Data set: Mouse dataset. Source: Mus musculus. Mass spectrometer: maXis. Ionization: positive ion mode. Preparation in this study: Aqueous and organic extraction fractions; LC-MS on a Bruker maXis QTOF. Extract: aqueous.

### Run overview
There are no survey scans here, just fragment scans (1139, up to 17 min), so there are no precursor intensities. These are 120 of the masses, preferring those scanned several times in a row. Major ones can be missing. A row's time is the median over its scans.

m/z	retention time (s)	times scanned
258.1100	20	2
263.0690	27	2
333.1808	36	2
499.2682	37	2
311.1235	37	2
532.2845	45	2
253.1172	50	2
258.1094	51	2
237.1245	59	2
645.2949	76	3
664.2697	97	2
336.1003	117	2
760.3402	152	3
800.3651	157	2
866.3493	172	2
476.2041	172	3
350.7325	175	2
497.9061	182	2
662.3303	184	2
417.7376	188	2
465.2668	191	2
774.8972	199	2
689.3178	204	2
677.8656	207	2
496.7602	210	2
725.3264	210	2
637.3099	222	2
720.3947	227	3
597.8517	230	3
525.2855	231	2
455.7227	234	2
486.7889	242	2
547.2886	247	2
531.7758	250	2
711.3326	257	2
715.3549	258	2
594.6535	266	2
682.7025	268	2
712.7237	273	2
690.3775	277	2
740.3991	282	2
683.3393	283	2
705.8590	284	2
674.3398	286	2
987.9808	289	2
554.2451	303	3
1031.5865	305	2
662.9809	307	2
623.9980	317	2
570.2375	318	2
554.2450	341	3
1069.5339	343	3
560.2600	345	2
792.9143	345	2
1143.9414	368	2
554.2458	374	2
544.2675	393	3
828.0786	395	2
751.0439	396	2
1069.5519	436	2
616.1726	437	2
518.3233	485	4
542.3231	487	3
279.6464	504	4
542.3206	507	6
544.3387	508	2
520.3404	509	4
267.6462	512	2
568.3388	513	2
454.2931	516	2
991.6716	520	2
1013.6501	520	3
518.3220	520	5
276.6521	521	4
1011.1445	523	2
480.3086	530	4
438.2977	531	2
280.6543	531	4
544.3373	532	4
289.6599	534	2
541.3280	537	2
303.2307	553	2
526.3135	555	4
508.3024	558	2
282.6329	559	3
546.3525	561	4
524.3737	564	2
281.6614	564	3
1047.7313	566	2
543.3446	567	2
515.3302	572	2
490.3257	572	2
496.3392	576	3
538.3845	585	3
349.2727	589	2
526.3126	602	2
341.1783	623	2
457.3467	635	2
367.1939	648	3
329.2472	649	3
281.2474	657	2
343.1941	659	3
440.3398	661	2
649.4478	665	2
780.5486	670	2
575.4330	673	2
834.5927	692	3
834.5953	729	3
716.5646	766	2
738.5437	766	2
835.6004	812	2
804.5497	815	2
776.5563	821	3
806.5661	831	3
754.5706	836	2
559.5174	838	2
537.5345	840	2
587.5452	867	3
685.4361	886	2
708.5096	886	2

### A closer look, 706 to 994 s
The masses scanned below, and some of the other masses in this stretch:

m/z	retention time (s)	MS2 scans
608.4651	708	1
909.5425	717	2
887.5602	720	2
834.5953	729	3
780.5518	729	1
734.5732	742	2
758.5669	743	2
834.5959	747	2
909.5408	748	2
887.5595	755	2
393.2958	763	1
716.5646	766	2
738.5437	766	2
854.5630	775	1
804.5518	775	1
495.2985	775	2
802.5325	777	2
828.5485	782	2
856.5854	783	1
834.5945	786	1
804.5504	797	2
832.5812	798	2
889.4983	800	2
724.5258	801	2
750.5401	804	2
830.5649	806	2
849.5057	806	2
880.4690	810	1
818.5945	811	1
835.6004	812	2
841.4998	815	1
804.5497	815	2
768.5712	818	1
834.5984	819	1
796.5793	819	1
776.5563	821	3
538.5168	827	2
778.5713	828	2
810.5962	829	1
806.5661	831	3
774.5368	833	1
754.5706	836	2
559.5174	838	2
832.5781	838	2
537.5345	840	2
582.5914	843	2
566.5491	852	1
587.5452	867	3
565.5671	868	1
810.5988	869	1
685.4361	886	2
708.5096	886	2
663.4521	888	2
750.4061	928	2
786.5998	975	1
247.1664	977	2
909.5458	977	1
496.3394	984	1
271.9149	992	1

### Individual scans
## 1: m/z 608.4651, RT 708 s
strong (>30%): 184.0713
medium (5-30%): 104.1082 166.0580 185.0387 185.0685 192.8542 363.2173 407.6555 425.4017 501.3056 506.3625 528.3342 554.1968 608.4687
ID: Fragments are those of a lysophosphatidylcholine. Mass fits LPC 24:0, C32H66NO7P, as [M+H]+.
Peak formulas, by exact mass: 608.4687 C32H67NO7P+ (precursor) | 506.3625 C26H53NO6P+

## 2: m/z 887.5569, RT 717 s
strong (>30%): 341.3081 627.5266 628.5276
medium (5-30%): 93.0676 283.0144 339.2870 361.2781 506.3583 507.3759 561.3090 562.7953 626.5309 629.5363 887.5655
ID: A weak lead: PI 38:4, C47H83O13P, [M+H]+. A better scan would help confirm this. Estimated probability 0.67.
Peak formulas, by exact mass: 887.5655 C47H84O13P+ (precursor) | 507.3759 C27H56O6P+ | 339.2870 C21H39O3+ | 283.0144 C15H8O4P+

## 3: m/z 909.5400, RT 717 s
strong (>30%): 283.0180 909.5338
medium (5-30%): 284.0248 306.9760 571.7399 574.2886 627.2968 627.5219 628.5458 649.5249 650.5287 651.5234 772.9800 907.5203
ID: Appears at about the same time as scan 2, and together they fit one molecule, C47H83O13P, as [M+H]+ there and [M+Na]+ here. A weak lead: PI 38:4, C47H83O13P, [M+Na]+. Estimated probability 0.56.
Peak formulas, by exact mass: 909.5338 C47H83NaO13P+ (precursor) | 283.0180 C6H13NaO9P+

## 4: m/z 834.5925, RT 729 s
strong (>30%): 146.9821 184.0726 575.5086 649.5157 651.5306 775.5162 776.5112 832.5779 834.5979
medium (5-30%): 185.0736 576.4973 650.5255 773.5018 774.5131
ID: Tentative composition C48H85NO8P+. A better scan would help confirm this.

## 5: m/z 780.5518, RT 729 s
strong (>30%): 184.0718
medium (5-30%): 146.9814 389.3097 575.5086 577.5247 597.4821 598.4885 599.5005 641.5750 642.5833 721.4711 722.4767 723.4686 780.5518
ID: Probably PC 36:5, C44H78NO8P, as [M+H]+. Estimated probability 0.84.
Peak formulas, by exact mass: 780.5518 C44H79NO8P+ (precursor) | 722.4767 C40H69NO8P+ loss of C4H10 | 642.5833 C42H76NO3+ | 599.5005 C39H67O4+ | 184.0718 C5H15NO4P+

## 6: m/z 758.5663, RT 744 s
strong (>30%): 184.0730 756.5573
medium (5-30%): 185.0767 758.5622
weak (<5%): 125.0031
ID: PC 34:2, C42H80NO8P, [M+H]+; phosphatidylcholine by its class-specific fragments. Only the total of carbons and double bonds is known.
Peak formulas, by exact mass: 758.5622 C42H81NO8P+ (precursor) | 184.0730 C5H15NO4P+

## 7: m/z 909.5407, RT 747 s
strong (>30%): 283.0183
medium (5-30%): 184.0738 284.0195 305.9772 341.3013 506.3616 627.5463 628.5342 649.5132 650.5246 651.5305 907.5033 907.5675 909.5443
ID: Tentative composition C47H83NaO13P+. Estimated probability 0.56.
Peak formulas, by exact mass: 909.5443 C47H83NaO13P+ (precursor) | 283.0183 C6H13NaO9P+

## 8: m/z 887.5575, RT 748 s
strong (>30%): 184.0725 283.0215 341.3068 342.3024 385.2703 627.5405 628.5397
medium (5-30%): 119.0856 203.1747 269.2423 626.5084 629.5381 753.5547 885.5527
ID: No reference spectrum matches. Formula: undetermined. Fragments with one fitting formula: 119.0856 C9H11+.

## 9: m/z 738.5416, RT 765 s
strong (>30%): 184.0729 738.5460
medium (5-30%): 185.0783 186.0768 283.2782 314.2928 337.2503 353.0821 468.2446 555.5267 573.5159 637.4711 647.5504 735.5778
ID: ether phosphatidylcholine; PC O-34:5; C42H76NO7P; [M+H]+.
Peak formulas, by exact mass: 738.5460 C42H77NO7P+ (precursor) | 647.5504 C41H76O3P+ loss of CHNO4 | 637.4711 C41H66O3P+ | 184.0729 C5H15NO4P+

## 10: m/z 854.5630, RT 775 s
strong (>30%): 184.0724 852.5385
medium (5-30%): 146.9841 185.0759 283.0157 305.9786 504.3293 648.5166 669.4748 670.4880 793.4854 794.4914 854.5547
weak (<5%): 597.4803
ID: C50H81NO8P+; most likely C50H80NO8P as [M+H]+. No structure assigned. Estimated probability 0.85. Likely class: Glycerophospholipids.
Peak formulas, by exact mass: 283.0157 C15H8O4P+ | 184.0724 C5H15NO4P+ | 146.9841 C4H4O4P+

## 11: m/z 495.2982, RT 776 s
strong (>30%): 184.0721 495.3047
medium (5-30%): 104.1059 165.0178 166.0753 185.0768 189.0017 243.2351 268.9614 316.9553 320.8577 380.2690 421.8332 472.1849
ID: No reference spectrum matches. Formula: undetermined. Fragments with one fitting formula: 104.1059 C5H14NO+.

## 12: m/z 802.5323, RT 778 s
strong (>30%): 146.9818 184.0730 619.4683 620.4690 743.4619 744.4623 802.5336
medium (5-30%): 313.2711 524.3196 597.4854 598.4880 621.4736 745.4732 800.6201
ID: Ion formula C44H78NNaO8P+; adduct and structure open. Estimated probability 0.94.
Peak formulas, by exact mass: 802.5336 C44H78NNaO8P+ (precursor) | 745.4732 C41H71NaO8P+ loss of C3H7N | 743.4619 C41H69NaO8P+ loss of C3H9N | 598.4880 C33H70NNaO4P+ | 313.2711 C19H37O3+ | 146.9818 C2H5NaO4P+

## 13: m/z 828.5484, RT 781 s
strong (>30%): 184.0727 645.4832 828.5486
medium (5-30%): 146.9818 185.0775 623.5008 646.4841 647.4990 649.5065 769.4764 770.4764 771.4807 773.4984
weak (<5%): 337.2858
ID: Tentative composition C46H80NNaO8P+. Estimated probability 0.89.
Peak formulas, by exact mass: 828.5486 C46H80NNaO8P+ (precursor) | 770.4764 C42H70NNaO8P+ loss of C4H10 | 769.4764 C43H71NaO8P+ loss of C3H9N | 146.9818 C2H5NaO4P+

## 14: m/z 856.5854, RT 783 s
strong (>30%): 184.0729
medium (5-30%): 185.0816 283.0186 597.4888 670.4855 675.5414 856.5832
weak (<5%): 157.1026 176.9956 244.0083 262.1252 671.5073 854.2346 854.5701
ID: C50H83NO8P+; most likely C50H82NO8P as [M+H]+. No structure assigned. Estimated probability 0.90. Likely class: Glycerophospholipids.
Peak formulas, by exact mass: 856.5832 C50H83NO8P+ (precursor) | 671.5073 C45H67O4+ | 185.0816 C9H13O4+ | 184.0729 C5H15NO4P+ | 176.9956 C5H6O5P+

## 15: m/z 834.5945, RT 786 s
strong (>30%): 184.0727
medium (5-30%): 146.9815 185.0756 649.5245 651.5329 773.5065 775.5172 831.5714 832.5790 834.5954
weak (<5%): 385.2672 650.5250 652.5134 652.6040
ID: C48H85NO8P+; most likely C48H84NO8P as [M+H]+. No structure assigned. Estimated probability 0.76. Likely class: Glycerophospholipids.
Peak formulas, by exact mass: 834.5954 C48H85NO8P+ (precursor) | 184.0727 C5H15NO4P+

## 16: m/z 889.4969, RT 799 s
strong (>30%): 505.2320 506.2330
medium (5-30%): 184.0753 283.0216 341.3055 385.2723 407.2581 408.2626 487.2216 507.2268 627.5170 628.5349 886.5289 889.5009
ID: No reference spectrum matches. Formula: undetermined.

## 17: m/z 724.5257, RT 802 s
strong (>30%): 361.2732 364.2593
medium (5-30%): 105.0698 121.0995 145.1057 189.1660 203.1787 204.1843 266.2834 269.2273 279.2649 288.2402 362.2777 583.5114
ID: Ion formula C41H75NO7P+; adduct and structure open. Estimated probability 0.99. Likely class: Glycerophospholipids.
Peak formulas, by exact mass: 583.5114 C39H67O3+ | 364.2593 C18H39NO4P+ | 361.2732 C23H37O3+ | 269.2273 C20H29+ | 266.2834 C18H36N+ | 203.1787 C15H23+ | 105.0698 C8H9+

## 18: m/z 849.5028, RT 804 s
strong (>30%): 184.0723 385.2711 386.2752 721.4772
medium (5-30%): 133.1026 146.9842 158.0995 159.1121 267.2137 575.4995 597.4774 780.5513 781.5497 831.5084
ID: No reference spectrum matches. Formula: undetermined.

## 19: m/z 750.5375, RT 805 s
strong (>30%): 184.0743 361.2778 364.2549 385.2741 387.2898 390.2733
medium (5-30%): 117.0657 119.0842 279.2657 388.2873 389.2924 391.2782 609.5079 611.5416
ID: Tentative composition C43H77NO7P+. Estimated probability 0.76. Likely class: Glycerophospholipids.
Peak formulas, by exact mass: 611.5416 C41H71O3+ | 390.2733 C20H41NO4P+ | 387.2898 C25H39O3+ | 385.2741 C25H37O3+ | 279.2657 C19H35O+ | 119.0842 C9H11+

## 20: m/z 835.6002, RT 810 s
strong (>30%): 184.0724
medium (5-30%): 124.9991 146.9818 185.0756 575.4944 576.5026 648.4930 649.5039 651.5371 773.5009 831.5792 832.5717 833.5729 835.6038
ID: Tentative composition C48H85NO8P+. What was isolated is the M+1 isotope of that ion. Estimated probability 0.56.

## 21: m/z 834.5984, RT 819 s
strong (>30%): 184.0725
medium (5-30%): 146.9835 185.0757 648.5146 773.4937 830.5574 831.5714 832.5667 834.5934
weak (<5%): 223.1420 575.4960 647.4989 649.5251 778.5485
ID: C48H85NO8P+; most likely C48H84NO8P as [M+H]+. No structure assigned. Estimated probability 0.76. Likely class: Glycerophospholipids.
Peak formulas, by exact mass: 834.5934 C48H85NO8P+ (precursor) | 647.4989 C36H72O7P+ | 184.0725 C5H15NO4P+ | 146.9835 C4H4O4P+

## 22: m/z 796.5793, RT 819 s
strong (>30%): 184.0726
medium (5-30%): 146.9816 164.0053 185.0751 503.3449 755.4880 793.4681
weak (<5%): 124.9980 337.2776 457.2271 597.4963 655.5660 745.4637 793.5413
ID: Tentative composition C45H83NO8P+.
Peak formulas, by exact mass: 597.4963 C36H70O4P+ | 184.0726 C5H15NO4P+

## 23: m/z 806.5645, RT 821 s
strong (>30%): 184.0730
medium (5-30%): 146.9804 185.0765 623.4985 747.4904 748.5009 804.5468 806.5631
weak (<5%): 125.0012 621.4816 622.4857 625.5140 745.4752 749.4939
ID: C46H81NO8P+; most likely C46H80NO8P as [M+H]+. No structure assigned. Estimated probability 0.90. Likely class: Glycerophospholipids.
Peak formulas, by exact mass: 806.5631 C46H81NO8P+ (precursor) | 747.4904 C43H72O8P+ loss of C3H9N | 184.0730 C5H15NO4P+

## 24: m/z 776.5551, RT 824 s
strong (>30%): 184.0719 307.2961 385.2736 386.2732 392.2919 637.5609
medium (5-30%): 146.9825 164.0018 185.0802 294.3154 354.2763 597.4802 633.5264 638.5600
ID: Ion formula C45H79NO7P+; adduct and structure open. Estimated probability 0.97. Likely class: Glycerophospholipids.
Peak formulas, by exact mass: 633.5264 C43H69O3+ | 294.3154 C20H40N+ | 185.0802 C9H13O4+ | 184.0719 C5H15NO4P+

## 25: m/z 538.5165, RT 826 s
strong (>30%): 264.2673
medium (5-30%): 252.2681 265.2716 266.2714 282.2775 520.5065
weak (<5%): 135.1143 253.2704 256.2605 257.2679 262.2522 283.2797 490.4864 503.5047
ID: The fragments point to ceramide: Cer 18:1;O2/16:0, C34H67NO3, [M+H]+. Double-bond positions are not determined.
Peak formulas, by exact mass: 520.5065 C34H66NO2+ loss of H2O | 282.2775 C18H36NO+ | 264.2673 C18H34N+ | 252.2681 C17H34N+

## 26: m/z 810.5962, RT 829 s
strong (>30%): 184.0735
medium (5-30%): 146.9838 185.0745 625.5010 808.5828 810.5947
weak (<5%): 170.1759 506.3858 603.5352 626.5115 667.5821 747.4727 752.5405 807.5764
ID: C46H85NO8P+; most likely C46H84NO8P as [M+H]+. No structure assigned. Estimated probability 0.90. Likely class: Glycerophospholipids.
Peak formulas, by exact mass: 810.5947 C46H85NO8P+ (precursor) | 184.0735 C5H15NO4P+ | 146.9838 C4H4O4P+

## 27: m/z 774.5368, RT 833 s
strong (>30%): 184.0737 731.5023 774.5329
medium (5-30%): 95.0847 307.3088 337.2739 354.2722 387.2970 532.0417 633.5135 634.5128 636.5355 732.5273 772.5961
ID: Tentative composition C45H77NO7P+. A better scan would help confirm this. Estimated probability 0.71.
Peak formulas, by exact mass: 774.5329 C45H77NO7P+ (precursor) | 732.5273 C43H75NO6P+ loss of C2H2O | 731.5023 C43H72O7P+ loss of C2H5N | 337.2739 C21H37O3+ | 184.0737 C5H15NO4P+ | 95.0847 C7H11+

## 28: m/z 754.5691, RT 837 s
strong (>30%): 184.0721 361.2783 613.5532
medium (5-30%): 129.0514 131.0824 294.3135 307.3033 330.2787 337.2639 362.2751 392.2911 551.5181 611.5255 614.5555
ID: Tentative composition C43H81NO7P+. Estimated probability 0.88. Likely class: Glycerophospholipids. A better scan would help confirm this.
Peak formulas, by exact mass: 613.5532 C41H73O3+ | 551.5181 C39H67O+ | 330.2787 C22H36NO+ | 294.3135 C20H40N+ | 184.0721 C5H15NO4P+

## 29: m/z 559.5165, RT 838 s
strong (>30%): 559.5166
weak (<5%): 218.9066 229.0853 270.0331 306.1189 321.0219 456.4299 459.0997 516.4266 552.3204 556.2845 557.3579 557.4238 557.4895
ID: Ion formula C34H68N2NaO2+; adduct and structure open. Another ion of the same compound would help confirm this.

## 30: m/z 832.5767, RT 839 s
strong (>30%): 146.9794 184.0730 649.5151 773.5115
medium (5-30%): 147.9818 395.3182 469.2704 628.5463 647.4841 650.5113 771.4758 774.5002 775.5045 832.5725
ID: Tentative composition C46H84NNaO8P+. Estimated probability 0.61. Likely class: Glycerophospholipids.
Peak formulas, by exact mass: 832.5725 C46H84NNaO8P+ (precursor) | 774.5002 C42H74NNaO8P+ loss of C4H10 | 773.5115 C43H75NaO8P+ loss of C3H9N

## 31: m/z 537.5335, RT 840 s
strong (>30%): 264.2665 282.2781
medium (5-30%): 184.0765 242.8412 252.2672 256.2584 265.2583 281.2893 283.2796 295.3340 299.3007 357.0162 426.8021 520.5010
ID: Tentative composition C34H69N2O2+. Estimated probability 0.89.
Structure candidates for C34H68N2O2 [M+H]+, most likely first: N-[2-(hexadecanoylamino)ethyl]hexadecanamide, CCCCCCCCCCCCCCCC(=O)NCCNC(=O)CCCCCCCCCCCCCCC 23% | 2-hexyl-N-[2-(2-hexyldecanoylamino)ethyl]decanamide, CCCCCCCCC(CCCCCC)C(=O)NCCNC(=O)C(CCCCCC)CCCCCCCC 4% | other 73%
Peak formulas, by exact mass: 295.3340 C21H43+ | 282.2781 C18H36NO+ | 264.2665 C18H34N+ | 252.2672 C17H34N+

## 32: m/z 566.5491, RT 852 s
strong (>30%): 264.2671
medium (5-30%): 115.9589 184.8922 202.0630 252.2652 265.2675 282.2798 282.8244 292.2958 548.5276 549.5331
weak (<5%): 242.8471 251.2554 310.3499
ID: Fragments are those of a ceramide. Mass fits Cer 18:1;O2/18:0, C36H71NO3, as [M+H]+.
Peak formulas, by exact mass: 282.2798 C18H36NO+ | 264.2671 C18H34N+

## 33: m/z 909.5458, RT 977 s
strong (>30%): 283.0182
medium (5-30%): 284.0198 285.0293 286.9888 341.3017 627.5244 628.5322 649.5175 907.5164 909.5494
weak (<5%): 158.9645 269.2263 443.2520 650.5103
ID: A weak lead: PI 38:4, C47H83O13P, [M+Na]+. Estimated probability 0.50.
Peak formulas, by exact mass: 909.5494 C47H83NaO13P+ (precursor) | 341.3017 C21H41O3+ | 283.0182 C6H13NaO9P+ | 269.2263 C20H29+

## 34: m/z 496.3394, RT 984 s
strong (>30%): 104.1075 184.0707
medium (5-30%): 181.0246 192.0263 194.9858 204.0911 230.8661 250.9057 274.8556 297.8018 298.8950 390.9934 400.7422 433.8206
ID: Tentative composition C24H51NO7P+. Some main peaks are unassigned, so the spectrum may be mixed.

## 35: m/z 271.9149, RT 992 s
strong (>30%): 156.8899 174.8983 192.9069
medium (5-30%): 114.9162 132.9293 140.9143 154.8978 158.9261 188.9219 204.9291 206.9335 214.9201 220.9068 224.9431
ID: Tentative composition C4H5Cl2NNaO5S+.

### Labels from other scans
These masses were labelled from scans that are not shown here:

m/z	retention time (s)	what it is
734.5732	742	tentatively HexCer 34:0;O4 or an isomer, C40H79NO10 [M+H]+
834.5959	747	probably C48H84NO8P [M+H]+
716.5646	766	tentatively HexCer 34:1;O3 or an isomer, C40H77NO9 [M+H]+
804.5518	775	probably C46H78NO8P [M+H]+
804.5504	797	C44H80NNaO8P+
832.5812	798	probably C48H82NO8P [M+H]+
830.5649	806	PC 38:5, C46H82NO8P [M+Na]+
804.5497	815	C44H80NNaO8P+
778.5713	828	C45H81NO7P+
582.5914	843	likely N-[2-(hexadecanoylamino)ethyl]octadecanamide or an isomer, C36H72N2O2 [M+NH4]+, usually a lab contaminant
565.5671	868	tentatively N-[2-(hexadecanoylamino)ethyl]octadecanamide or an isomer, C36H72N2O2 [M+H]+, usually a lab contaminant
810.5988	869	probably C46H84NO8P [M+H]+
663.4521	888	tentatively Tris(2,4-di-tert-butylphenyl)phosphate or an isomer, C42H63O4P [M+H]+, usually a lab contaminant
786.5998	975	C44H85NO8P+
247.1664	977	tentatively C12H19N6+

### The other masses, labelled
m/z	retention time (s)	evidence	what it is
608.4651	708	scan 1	LPC 24:0, C32H66NO7P [M+H]+
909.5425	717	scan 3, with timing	probably [M+Na]+ of the molecule that gives 887.5602 (tentatively PI 38:4)
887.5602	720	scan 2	tentatively PI 38:4, C47H83O13P [M+H]+
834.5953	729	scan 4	tentatively C48H85NO8P+
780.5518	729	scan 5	likely PC 36:5, C44H78NO8P [M+H]+
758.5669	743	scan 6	PC 34:2, C42H80NO8P [M+H]+
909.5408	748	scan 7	tentatively C47H83NaO13P+
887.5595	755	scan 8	unassigned
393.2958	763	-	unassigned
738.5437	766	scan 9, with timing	PC O-34:5, C42H76NO7P [M+H]+, though it may just be [M+Na]+ of the molecule that gives 716.5646 (tentatively HexCer 34:1;O3 or an isomer)
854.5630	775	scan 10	probably C50H80NO8P [M+H]+
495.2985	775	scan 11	unassigned
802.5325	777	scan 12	C44H78NNaO8P+
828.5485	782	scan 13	tentatively C46H80NNaO8P+
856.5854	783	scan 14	probably C50H82NO8P [M+H]+
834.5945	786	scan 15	probably C48H84NO8P [M+H]+
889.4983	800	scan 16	unassigned
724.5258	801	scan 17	C41H75NO7P+
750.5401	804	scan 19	tentatively C43H77NO7P+
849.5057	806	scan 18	unassigned
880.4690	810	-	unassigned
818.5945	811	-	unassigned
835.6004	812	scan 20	perhaps an isotope peak of C48H85NO8P+
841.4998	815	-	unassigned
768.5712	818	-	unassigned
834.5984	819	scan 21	probably C48H84NO8P [M+H]+
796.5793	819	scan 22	tentatively C45H83NO8P+
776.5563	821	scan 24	C45H79NO7P+
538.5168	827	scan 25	Cer 18:1;O2/16:0, C34H67NO3 [M+H]+
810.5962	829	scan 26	probably C46H84NO8P [M+H]+
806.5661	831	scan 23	probably C46H80NO8P [M+H]+
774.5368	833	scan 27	tentatively C45H77NO7P+
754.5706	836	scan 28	tentatively C43H81NO7P+
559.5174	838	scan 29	probably C34H68N2NaO2+
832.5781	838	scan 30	tentatively C46H84NNaO8P+
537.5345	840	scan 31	tentatively C34H69N2O2+
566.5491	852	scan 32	Cer 18:1;O2/18:0, C36H71NO3 [M+H]+
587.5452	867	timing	probably [M+Na]+ of the molecule that gives 565.5671 (tentatively N-[2-(hexadecanoylamino)ethyl]octadecanamide or an isomer), usually a lab contaminant
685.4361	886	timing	probably [M+Na]+ of the molecule that gives 663.4521 (tentatively Tris(2,4-di-tert-butylphenyl)phosphate or an isomer), usually a lab contaminant
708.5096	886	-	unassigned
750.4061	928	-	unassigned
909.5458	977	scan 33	tentatively PI 38:4, C47H83O13P [M+Na]+
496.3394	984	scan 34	tentatively C24H51NO7P+ (the spectrum may be mixed)
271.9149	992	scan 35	tentatively C4H5Cl2NNaO5S+

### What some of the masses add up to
- At 720 s, 2 masses probably come from one molecule, tentatively PI 38:4 (C47H83O13P): 887.5602 [M+H]+ and 909.5425 [M+Na]+.
- At 868 s, 2 masses probably come from one molecule, tentatively N-[2-(hexadecanoylamino)ethyl]octadecanamide or an isomer (C36H72N2O2), usually a lab contaminant: 565.5671 [M+H]+ and 587.5452 [M+Na]+.
- At 888 s, 2 masses probably come from one molecule, tentatively Tris(2,4-di-tert-butylphenyl)phosphate or an isomer (C42H63O4P), usually a lab contaminant: 663.4521 [M+H]+ and 685.4361 [M+Na]+.